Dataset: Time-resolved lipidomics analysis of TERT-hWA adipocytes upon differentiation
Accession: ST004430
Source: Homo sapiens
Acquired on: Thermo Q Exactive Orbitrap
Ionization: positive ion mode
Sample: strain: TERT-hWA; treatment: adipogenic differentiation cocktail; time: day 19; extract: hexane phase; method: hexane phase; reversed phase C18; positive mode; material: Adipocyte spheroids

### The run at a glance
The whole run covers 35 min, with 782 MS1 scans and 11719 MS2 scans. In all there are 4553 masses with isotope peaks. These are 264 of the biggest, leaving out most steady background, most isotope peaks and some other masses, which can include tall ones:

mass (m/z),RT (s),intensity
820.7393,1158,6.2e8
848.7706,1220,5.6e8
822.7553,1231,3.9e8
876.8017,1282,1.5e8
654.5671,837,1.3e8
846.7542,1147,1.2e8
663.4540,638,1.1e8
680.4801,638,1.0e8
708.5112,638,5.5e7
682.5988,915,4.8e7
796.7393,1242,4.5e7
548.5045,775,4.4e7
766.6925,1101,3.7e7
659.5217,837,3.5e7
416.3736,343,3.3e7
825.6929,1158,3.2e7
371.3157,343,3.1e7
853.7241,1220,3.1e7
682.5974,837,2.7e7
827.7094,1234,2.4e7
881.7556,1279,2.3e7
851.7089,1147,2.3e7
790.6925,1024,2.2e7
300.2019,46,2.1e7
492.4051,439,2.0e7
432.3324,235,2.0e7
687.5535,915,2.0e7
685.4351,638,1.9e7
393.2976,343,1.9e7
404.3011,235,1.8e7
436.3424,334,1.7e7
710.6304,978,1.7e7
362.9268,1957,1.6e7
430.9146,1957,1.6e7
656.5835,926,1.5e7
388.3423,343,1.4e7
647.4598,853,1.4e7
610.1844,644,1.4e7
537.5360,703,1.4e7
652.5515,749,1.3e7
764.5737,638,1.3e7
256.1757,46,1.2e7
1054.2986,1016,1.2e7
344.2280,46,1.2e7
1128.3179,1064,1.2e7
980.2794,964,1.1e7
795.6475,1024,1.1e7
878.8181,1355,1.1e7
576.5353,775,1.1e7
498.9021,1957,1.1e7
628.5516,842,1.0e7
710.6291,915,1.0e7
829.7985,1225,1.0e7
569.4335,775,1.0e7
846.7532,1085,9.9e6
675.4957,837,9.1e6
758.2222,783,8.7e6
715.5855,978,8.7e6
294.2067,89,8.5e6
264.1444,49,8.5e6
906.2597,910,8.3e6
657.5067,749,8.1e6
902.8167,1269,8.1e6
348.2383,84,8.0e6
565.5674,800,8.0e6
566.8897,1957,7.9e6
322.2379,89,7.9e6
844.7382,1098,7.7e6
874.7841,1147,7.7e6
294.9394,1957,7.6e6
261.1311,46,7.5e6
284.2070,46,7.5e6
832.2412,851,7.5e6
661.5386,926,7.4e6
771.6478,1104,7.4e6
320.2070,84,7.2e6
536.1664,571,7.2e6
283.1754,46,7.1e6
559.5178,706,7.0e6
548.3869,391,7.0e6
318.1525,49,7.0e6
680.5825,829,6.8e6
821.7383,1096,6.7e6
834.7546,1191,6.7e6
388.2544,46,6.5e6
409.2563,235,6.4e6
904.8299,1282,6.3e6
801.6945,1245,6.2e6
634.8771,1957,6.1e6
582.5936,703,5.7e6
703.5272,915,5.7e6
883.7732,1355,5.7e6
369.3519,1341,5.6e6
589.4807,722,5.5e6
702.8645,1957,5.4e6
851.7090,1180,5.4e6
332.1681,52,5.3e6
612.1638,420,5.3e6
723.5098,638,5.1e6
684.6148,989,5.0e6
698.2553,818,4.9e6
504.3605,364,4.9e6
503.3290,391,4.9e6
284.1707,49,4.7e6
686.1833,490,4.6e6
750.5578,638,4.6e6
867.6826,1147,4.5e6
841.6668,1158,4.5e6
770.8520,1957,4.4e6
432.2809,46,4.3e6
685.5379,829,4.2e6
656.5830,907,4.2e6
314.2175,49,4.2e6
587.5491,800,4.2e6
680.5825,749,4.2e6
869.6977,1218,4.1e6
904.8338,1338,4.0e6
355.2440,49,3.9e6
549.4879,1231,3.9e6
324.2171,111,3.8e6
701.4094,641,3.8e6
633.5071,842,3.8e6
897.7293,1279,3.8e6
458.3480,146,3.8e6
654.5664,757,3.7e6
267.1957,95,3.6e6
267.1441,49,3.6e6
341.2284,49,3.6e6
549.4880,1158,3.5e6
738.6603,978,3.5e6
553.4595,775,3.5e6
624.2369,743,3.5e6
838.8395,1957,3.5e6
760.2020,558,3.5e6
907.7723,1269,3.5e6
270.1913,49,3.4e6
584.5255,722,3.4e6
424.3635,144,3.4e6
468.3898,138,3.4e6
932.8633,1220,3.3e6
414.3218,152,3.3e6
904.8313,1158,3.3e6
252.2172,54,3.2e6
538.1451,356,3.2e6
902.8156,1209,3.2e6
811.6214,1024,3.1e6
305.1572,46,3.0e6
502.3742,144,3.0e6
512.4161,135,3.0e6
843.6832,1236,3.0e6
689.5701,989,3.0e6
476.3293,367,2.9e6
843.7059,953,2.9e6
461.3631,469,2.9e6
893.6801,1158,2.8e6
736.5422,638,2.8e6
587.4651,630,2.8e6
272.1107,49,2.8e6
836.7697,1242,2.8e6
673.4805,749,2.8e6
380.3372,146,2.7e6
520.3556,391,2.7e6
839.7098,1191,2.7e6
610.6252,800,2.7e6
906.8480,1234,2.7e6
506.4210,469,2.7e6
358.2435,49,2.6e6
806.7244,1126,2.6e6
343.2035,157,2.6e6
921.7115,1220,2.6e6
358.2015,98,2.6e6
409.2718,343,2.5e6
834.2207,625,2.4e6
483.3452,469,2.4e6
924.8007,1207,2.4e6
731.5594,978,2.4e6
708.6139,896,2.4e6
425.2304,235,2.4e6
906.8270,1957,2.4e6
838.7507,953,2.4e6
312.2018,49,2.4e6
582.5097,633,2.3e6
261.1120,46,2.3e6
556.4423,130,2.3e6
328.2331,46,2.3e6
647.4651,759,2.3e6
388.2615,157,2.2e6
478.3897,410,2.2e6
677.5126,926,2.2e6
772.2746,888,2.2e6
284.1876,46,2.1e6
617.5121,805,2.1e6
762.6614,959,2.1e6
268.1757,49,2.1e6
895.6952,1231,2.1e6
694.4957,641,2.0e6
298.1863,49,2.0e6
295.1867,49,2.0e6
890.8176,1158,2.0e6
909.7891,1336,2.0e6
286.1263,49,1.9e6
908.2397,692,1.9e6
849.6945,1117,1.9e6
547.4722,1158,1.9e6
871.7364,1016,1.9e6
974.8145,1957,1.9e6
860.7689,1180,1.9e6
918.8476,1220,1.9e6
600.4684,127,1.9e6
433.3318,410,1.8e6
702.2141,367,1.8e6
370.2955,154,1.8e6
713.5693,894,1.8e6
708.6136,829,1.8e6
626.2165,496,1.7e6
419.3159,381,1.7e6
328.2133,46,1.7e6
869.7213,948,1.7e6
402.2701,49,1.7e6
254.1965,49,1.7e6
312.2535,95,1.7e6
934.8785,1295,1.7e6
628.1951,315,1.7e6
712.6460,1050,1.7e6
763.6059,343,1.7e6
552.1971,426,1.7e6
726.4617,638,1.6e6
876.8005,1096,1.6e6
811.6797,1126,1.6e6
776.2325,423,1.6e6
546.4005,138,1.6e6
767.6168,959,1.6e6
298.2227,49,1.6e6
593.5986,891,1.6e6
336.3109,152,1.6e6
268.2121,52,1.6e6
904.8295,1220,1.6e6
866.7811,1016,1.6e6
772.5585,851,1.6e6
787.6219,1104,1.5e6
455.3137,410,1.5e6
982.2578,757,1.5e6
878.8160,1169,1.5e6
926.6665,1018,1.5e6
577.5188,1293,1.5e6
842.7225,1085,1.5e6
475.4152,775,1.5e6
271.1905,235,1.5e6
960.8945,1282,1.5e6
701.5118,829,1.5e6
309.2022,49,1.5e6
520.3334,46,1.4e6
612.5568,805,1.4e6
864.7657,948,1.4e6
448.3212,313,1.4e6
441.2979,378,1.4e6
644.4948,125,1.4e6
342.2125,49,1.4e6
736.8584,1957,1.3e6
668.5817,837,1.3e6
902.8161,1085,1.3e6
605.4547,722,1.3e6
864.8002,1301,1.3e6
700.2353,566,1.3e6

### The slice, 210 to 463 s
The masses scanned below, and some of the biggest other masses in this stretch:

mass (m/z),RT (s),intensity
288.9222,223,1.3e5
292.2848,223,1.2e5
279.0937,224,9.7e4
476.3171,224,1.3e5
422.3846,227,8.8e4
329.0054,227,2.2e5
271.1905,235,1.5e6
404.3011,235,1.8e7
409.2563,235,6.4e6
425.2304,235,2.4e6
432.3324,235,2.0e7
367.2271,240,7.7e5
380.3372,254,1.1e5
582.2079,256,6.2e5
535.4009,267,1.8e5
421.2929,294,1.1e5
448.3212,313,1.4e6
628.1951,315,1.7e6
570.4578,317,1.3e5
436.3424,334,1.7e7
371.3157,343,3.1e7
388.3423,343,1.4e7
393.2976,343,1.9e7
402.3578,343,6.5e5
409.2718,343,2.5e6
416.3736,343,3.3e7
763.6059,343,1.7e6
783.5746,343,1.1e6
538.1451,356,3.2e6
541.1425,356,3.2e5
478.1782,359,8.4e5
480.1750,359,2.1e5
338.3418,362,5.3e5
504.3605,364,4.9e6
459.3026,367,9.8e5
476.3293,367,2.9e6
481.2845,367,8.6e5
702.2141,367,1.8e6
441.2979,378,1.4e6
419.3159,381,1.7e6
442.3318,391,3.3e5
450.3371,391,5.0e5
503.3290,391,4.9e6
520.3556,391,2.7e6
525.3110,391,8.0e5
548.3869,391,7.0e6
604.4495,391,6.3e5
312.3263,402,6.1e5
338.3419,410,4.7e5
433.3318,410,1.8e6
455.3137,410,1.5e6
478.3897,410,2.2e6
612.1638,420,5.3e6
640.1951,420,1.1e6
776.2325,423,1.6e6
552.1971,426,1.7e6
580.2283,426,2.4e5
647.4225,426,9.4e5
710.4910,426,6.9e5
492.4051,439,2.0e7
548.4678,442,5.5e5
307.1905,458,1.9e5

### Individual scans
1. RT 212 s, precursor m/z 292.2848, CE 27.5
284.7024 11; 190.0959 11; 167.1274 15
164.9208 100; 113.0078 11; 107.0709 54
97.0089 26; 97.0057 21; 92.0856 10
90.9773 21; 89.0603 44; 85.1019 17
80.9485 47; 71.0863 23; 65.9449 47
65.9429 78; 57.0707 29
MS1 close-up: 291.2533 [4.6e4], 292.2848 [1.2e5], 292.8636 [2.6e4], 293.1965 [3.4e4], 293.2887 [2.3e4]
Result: Composition C16H38NO3+; not identified further. This scan alone may not settle the call. Much of the strong signal is not assigned to this ion.

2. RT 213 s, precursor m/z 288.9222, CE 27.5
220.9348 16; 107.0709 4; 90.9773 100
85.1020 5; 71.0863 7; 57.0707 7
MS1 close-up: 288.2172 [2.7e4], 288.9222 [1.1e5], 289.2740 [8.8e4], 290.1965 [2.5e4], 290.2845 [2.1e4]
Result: Reads as inorganic or metal-containing ion. The spectrum may be mixed.

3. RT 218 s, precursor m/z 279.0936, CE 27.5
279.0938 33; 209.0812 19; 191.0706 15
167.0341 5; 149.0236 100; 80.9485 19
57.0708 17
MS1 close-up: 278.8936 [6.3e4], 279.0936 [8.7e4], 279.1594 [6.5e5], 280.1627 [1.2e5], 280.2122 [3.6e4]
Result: Ion formula probably C18H16OP+. This spectrum alone may not be enough to confirm it. Much of the strong signal is not assigned to this ion. The spectrum may be mixed.

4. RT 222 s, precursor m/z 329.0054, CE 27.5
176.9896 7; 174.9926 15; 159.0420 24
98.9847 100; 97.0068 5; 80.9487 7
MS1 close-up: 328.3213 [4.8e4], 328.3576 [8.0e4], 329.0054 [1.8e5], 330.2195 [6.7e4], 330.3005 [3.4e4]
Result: Ion formula probably C9H19Cl3O4P+. The selected precursor is its M+2 isotope peak.

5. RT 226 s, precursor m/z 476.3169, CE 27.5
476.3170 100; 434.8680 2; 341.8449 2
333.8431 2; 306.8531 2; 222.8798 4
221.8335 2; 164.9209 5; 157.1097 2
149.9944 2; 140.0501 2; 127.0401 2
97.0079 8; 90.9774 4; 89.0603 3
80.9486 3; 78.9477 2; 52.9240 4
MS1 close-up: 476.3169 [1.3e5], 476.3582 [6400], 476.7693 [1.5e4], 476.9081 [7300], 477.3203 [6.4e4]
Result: Low-mass fragments fit 127.0401 C6H7O3+, 89.0603 C4H9O2+. Often a marker: 89.0603 (polyethylene glycol unit); isomers are possible. Formula: undetermined. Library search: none.

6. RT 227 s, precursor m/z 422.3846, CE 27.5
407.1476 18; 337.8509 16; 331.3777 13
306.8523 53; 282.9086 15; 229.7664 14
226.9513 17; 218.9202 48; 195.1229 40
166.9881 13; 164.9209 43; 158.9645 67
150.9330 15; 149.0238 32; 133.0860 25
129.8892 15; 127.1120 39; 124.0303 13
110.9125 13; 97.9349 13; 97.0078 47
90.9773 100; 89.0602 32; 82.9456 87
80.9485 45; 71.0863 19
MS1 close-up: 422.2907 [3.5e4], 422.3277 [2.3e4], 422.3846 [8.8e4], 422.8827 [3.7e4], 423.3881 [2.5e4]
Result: Low-mass fragments fit 127.1120 C8H15O+, 89.0602 C4H9O2+, 71.0863 C5H11+. Often a marker: 89.0602 (polyethylene glycol unit); isomers are possible. Formula: undetermined. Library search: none. The spectrum may be mixed.

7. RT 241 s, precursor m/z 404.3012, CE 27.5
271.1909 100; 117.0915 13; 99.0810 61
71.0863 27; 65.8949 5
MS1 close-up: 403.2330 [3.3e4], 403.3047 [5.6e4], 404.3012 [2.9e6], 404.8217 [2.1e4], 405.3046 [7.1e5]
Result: Composition C21H42NO6+; not identified further.

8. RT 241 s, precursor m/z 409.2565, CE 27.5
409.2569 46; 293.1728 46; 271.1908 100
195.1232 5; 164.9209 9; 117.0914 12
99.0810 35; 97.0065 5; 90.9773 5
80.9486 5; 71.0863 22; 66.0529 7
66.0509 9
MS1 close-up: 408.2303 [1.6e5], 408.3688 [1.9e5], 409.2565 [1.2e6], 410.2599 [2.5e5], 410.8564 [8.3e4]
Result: Elutes with scan 7, and together they fit one molecule, C21H38O6, as [M+NH4]+ there and [M+Na]+ here. [M+Na]+ of C21H38O6, probably Tricaproin (C6:0), CCCCCC(=O)OCC(COC(=O)CCCCC)OC(=O)CCCCC. Class: Glycerolipids.
Candidates for C21H38O6 [M+Na]+, with the chance of each:
- Tricaproin (C6:0), CCCCCC(=O)OCC(COC(=O)CCCCC)OC(=O)CCCCC (0.70)
- 2,3-bis(2-methylpentanoyloxy)propyl 2-methylpentanoate, CCCC(C)C(=O)OCC(COC(=O)C(C)CCC)OC(=O)C(C)CCC (0.04)
- 2,3-bis(2-ethylbutanoyloxy)propyl 2-ethylbutanoate, CCC(CC)C(=O)OCC(COC(=O)C(CC)CC)OC(=O)C(CC)CC (0.04)
- not listed (0.22)

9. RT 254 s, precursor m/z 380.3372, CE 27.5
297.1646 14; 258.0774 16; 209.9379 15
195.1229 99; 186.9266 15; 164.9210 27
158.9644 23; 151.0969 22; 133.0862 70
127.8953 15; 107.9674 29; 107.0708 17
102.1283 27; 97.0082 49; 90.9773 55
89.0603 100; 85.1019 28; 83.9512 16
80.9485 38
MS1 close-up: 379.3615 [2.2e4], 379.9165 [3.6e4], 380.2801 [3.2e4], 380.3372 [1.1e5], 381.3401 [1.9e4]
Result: Composition C20H46NO5+; not identified further. Class: Organooxygen compounds.

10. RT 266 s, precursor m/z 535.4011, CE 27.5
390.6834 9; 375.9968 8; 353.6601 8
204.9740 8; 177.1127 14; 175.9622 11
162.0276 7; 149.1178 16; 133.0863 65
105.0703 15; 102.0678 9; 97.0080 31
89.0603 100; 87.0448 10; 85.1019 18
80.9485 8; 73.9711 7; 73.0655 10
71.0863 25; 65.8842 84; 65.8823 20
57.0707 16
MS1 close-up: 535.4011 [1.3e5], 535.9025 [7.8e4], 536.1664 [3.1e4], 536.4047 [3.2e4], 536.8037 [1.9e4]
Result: Low-mass fragments fit 149.1178 C7H17O3+, 133.0863 C6H13O3+, 89.0603 C4H9O2+, 85.1019 C6H13+, 71.0863 C5H11+. Often a marker: 133.0863 (polyethylene glycol unit), 89.0603 (polyethylene glycol unit); isomers are possible. Formula: undetermined. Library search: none.

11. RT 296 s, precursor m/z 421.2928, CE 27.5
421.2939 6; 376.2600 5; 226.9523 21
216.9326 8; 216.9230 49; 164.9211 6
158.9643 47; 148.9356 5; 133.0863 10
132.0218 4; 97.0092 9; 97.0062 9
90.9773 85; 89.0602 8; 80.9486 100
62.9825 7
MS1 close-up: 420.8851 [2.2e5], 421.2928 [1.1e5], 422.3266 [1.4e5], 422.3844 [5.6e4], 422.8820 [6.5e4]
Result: Low-mass fragments fit 133.0863 C6H13O3+, 89.0602 C4H9O2+. Formula: undetermined. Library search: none. The spectrum may be mixed.

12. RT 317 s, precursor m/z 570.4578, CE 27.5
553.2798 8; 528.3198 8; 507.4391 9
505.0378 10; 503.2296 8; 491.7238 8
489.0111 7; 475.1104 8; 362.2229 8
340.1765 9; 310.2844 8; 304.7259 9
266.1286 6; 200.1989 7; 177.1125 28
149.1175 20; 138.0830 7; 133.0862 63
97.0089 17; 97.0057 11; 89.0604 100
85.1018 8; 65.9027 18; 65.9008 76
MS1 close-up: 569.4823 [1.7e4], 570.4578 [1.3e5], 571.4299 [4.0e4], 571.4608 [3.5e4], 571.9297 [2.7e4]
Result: Likely formula C29H60O9 ([M+NH4]+, ion C29H64NO9+). Class: Organooxygen compounds. This scan alone may not settle the call.
Candidates for C29H60O9 [M+NH4]+, with the chance of each:
- CCCCCCCCCCCCCOCCOCCOCCOCCOCCOCCOCCOCCO (0.43)
- CC(C)CCCCCCCCCCOCCOCCOCCOCCOCCOCCOCCOCCO (0.06)
- not listed (0.51)

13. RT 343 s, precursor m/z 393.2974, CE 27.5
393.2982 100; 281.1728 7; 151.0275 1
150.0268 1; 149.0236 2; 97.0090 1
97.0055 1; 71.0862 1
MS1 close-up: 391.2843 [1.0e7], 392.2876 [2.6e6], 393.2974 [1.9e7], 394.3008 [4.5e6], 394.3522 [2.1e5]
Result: Neutral formula C22H42O4 ([M+Na]+); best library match Di(2-ethylhexyl) adipate, SMILES CCCCC(CC)COC(=O)CCCCC(=O)OCC(CC)CCCC. Belongs to Lipids and lipid-like molecules / Fatty Acyls.

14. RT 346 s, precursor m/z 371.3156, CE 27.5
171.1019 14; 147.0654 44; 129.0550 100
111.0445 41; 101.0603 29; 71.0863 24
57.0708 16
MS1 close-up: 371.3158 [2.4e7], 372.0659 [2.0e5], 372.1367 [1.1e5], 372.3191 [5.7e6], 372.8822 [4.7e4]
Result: Comes out with scan 13, and the two masses fit one molecule, C22H42O4, as [M+Na]+ there and [M+H]+ here. Putatively Di(2-ethylhexyl) adipate (C22H42O4, [M+H]+): CCCCC(CC)COC(=O)CCCCC(=O)OCC(CC)CCCC. Class: Lipids and lipid-like molecules > Fatty Acyls.

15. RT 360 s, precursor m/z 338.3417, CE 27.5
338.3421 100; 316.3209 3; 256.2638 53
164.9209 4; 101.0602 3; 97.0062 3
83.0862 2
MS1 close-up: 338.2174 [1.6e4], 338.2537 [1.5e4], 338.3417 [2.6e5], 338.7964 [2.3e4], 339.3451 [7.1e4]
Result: Likely formula C22H43NO ([M+H]+, ion C22H44NO+).
Candidates for C22H43NO [M+H]+, with the chance of each:
- N-cyclohexylhexadecanamide, CCCCCCCCCCCCCCCC(=O)NC1CCCCC1 (0.11)
- not listed (0.89)

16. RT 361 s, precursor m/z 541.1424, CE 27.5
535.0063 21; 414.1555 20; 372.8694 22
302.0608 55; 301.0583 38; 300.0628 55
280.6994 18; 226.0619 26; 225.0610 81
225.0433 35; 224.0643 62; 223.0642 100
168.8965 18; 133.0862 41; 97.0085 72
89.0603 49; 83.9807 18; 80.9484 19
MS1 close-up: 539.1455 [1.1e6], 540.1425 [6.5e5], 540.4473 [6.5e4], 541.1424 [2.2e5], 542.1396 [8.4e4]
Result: Low-mass fragments fit 133.0862 C6H13O3+, 89.0603 C4H9O2+. Often a marker: 133.0862 (polyethylene glycol unit), 89.0603 (polyethylene glycol unit); isomers are possible. Formula: undetermined. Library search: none.

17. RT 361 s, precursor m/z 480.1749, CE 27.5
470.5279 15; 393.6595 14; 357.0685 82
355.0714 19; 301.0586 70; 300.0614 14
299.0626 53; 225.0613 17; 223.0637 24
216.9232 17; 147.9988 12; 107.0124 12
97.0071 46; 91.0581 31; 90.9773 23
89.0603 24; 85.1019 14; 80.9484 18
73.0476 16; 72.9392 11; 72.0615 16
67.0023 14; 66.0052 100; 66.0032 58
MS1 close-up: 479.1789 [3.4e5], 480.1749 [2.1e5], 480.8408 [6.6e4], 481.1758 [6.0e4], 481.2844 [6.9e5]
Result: Low-mass fragments fit 89.0603 C4H9O2+, 85.1019 C6H13+. Often a marker: 89.0603 (polyethylene glycol unit); isomers are possible. Formula: undetermined. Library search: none.

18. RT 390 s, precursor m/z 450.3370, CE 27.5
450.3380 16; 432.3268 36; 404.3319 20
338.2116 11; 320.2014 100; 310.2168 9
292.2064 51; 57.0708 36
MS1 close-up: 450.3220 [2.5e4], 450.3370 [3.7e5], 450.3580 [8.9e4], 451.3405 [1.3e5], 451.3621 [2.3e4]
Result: Formula C30H43NO2 ([M+H]+), rings plus double bonds: 10. No structure assigned.

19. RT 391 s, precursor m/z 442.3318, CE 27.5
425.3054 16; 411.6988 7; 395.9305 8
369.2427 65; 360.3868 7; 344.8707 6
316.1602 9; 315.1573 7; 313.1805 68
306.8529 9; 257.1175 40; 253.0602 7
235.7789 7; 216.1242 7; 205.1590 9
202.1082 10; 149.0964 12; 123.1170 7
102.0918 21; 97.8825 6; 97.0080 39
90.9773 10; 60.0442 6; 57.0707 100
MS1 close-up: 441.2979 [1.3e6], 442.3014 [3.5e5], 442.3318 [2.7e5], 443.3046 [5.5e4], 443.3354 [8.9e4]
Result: Composition C28H44NO3+; not identified further.

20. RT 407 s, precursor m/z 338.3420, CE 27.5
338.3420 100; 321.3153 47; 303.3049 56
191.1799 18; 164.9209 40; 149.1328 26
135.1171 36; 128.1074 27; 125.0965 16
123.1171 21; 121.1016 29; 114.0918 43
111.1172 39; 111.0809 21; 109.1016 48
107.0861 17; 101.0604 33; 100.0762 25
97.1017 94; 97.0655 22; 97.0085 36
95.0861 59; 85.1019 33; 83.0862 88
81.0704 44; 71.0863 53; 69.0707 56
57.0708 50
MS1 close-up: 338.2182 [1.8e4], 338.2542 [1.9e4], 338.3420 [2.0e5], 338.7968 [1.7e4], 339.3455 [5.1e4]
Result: [M+H]+ of FA 22:1 amide, C22H43NO.

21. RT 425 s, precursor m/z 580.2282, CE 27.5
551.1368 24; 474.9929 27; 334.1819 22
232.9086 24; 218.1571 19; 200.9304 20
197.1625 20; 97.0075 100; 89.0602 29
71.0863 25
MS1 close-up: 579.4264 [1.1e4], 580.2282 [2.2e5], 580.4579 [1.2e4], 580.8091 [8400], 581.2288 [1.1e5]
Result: Low-mass fragments fit 89.0602 C4H9O2+, 71.0863 C5H11+. Often a marker: 89.0602 (polyethylene glycol unit); isomers are possible. Formula: undetermined. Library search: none.

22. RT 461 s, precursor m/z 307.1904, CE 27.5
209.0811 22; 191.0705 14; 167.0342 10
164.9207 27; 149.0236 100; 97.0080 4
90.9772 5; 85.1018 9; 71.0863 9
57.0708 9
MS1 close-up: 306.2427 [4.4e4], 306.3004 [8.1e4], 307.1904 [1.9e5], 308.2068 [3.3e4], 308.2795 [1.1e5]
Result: Likely formula C18H26O4 ([M+H]+, ion C18H27O4+). Class: Benzene and substituted derivatives.

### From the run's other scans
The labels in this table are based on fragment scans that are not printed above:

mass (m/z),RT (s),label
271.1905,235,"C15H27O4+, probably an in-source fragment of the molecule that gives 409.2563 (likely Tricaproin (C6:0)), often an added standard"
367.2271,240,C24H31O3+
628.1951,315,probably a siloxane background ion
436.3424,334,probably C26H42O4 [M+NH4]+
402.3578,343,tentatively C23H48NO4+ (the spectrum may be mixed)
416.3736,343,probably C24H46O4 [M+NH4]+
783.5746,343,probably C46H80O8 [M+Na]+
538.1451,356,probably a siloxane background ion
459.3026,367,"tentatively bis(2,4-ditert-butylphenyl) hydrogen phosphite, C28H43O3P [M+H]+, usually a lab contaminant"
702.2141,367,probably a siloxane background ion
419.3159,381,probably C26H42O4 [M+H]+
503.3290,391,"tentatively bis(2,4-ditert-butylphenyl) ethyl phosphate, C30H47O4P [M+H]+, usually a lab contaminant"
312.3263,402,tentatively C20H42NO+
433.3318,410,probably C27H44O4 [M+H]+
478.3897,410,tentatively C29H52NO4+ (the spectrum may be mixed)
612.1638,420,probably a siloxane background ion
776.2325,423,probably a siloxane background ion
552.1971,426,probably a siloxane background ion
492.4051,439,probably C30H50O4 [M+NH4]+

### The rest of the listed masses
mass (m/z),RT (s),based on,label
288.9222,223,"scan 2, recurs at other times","probably an inorganic or metal-containing ion (perhaps background, or a peak's tail)"
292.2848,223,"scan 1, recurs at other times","probably C16H38NO3+ (the spectrum may be mixed) (perhaps background, or a peak's tail)"
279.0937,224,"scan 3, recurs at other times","tentatively C18H16OP+ (the spectrum may be mixed) (perhaps background, or a peak's tail)"
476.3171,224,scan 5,no label
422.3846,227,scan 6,no label
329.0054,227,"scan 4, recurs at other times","perhaps an isotope peak of C9H19Cl3O4P+ (perhaps background, or a peak's tail)"
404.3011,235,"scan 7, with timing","probably [M+NH4]+ of the molecule that gives 409.2563 (likely Tricaproin (C6:0)), often an added standard"
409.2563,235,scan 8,"likely Tricaproin (C6:0), C21H38O6 [M+Na]+, often an added standard"
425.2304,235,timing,"probably [M+K]+ of the molecule that gives 409.2563 (likely Tricaproin (C6:0)), often an added standard"
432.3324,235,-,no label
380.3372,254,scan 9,C20H46NO5+
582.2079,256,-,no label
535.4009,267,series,"likely an ethoxylated polymer, one of a series 44.026 Da apart in neutral mass"
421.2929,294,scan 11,no label
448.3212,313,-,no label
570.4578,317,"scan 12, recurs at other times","probably C29H60O9 [M+NH4]+ (perhaps background, or a peak's tail)"
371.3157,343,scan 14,"putatively Di(2-ethylhexyl) adipate, C22H42O4 [M+H]+, usually a lab contaminant"
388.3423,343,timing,"probably [M+NH4]+ of the molecule that gives 371.3157 (putatively Di(2-ethylhexyl) adipate), usually a lab contaminant"
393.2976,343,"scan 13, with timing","probably [M+Na]+ of the molecule that gives 371.3157 (putatively Di(2-ethylhexyl) adipate), usually a lab contaminant"
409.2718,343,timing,"probably [M+K]+ of the molecule that gives 371.3157 (putatively Di(2-ethylhexyl) adipate), usually a lab contaminant"
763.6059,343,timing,"probably [2M+Na]+ of the molecule that gives 371.3157 (putatively Di(2-ethylhexyl) adipate), usually a lab contaminant"
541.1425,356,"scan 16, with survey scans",probably an isotope peak of 538.1451
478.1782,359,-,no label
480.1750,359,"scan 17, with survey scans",probably an isotope peak of 478.1782
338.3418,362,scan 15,probably C22H43NO [M+H]+
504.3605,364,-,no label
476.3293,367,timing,"probably [M+NH4]+ of the molecule that gives 459.3026 (C28H43O3P), usually a lab contaminant"
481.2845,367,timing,"probably [M+Na]+ of the molecule that gives 459.3026 (C28H43O3P), usually a lab contaminant"
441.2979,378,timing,probably [M+Na]+ of the molecule that gives 419.3159 (C26H42O4)
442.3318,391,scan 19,C28H44NO3+
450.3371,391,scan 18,probably C30H43NO2 [M+H]+
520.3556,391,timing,"probably [M+NH4]+ of the molecule that gives 503.3290 (tentatively bis(2,4-ditert-butylphenyl) ethyl phosphate), usually a lab contaminant"
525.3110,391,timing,"probably [M+Na]+ of the molecule that gives 503.3290 (tentatively bis(2,4-ditert-butylphenyl) ethyl phosphate), usually a lab contaminant"
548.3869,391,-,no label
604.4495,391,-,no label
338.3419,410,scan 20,"FA 22:1 amide, C22H43NO [M+H]+, usually a lab contaminant"
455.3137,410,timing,probably [M+Na]+ of the molecule that gives 433.3318 (C27H44O4)
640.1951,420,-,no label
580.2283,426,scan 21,no label
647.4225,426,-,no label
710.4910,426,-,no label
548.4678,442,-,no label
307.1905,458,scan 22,probably C18H26O4 [M+H]+

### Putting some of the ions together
- At 235 s, 4 masses probably come from one molecule, likely Tricaproin (C6:0) (C21H38O6), often an added standard: 409.2563 [M+Na]+, 404.3011 [M+NH4]+, 425.2304 [M+K]+ and 271.1905 fragment.
- At 343 s, 5 masses probably come from one molecule, putatively Di(2-ethylhexyl) adipate (C22H42O4), usually a lab contaminant: 371.3157 [M+H]+, 393.2976 [M+Na]+, 388.3423 [M+NH4]+, 409.2718 [M+K]+ and 763.6059 [2M+Na]+.
- At 367 s, 3 masses probably come from one molecule, tentatively bis(2,4-ditert-butylphenyl) hydrogen phosphite (C28H43O3P), usually a lab contaminant: 459.3026 [M+H]+, 481.2845 [M+Na]+ and 476.3293 [M+NH4]+.
- At 381 s, 2 masses probably come from one molecule, C26H42O4: 419.3159 [M+H]+ and 441.2979 [M+Na]+.
- At 391 s, 3 masses probably come from one molecule, tentatively bis(2,4-ditert-butylphenyl) ethyl phosphate (C30H47O4P), usually a lab contaminant: 503.3290 [M+H]+, 525.3110 [M+Na]+ and 520.3556 [M+NH4]+.
- At 410 s, 2 masses probably come from one molecule, C27H44O4: 433.3318 [M+H]+ and 455.3137 [M+Na]+.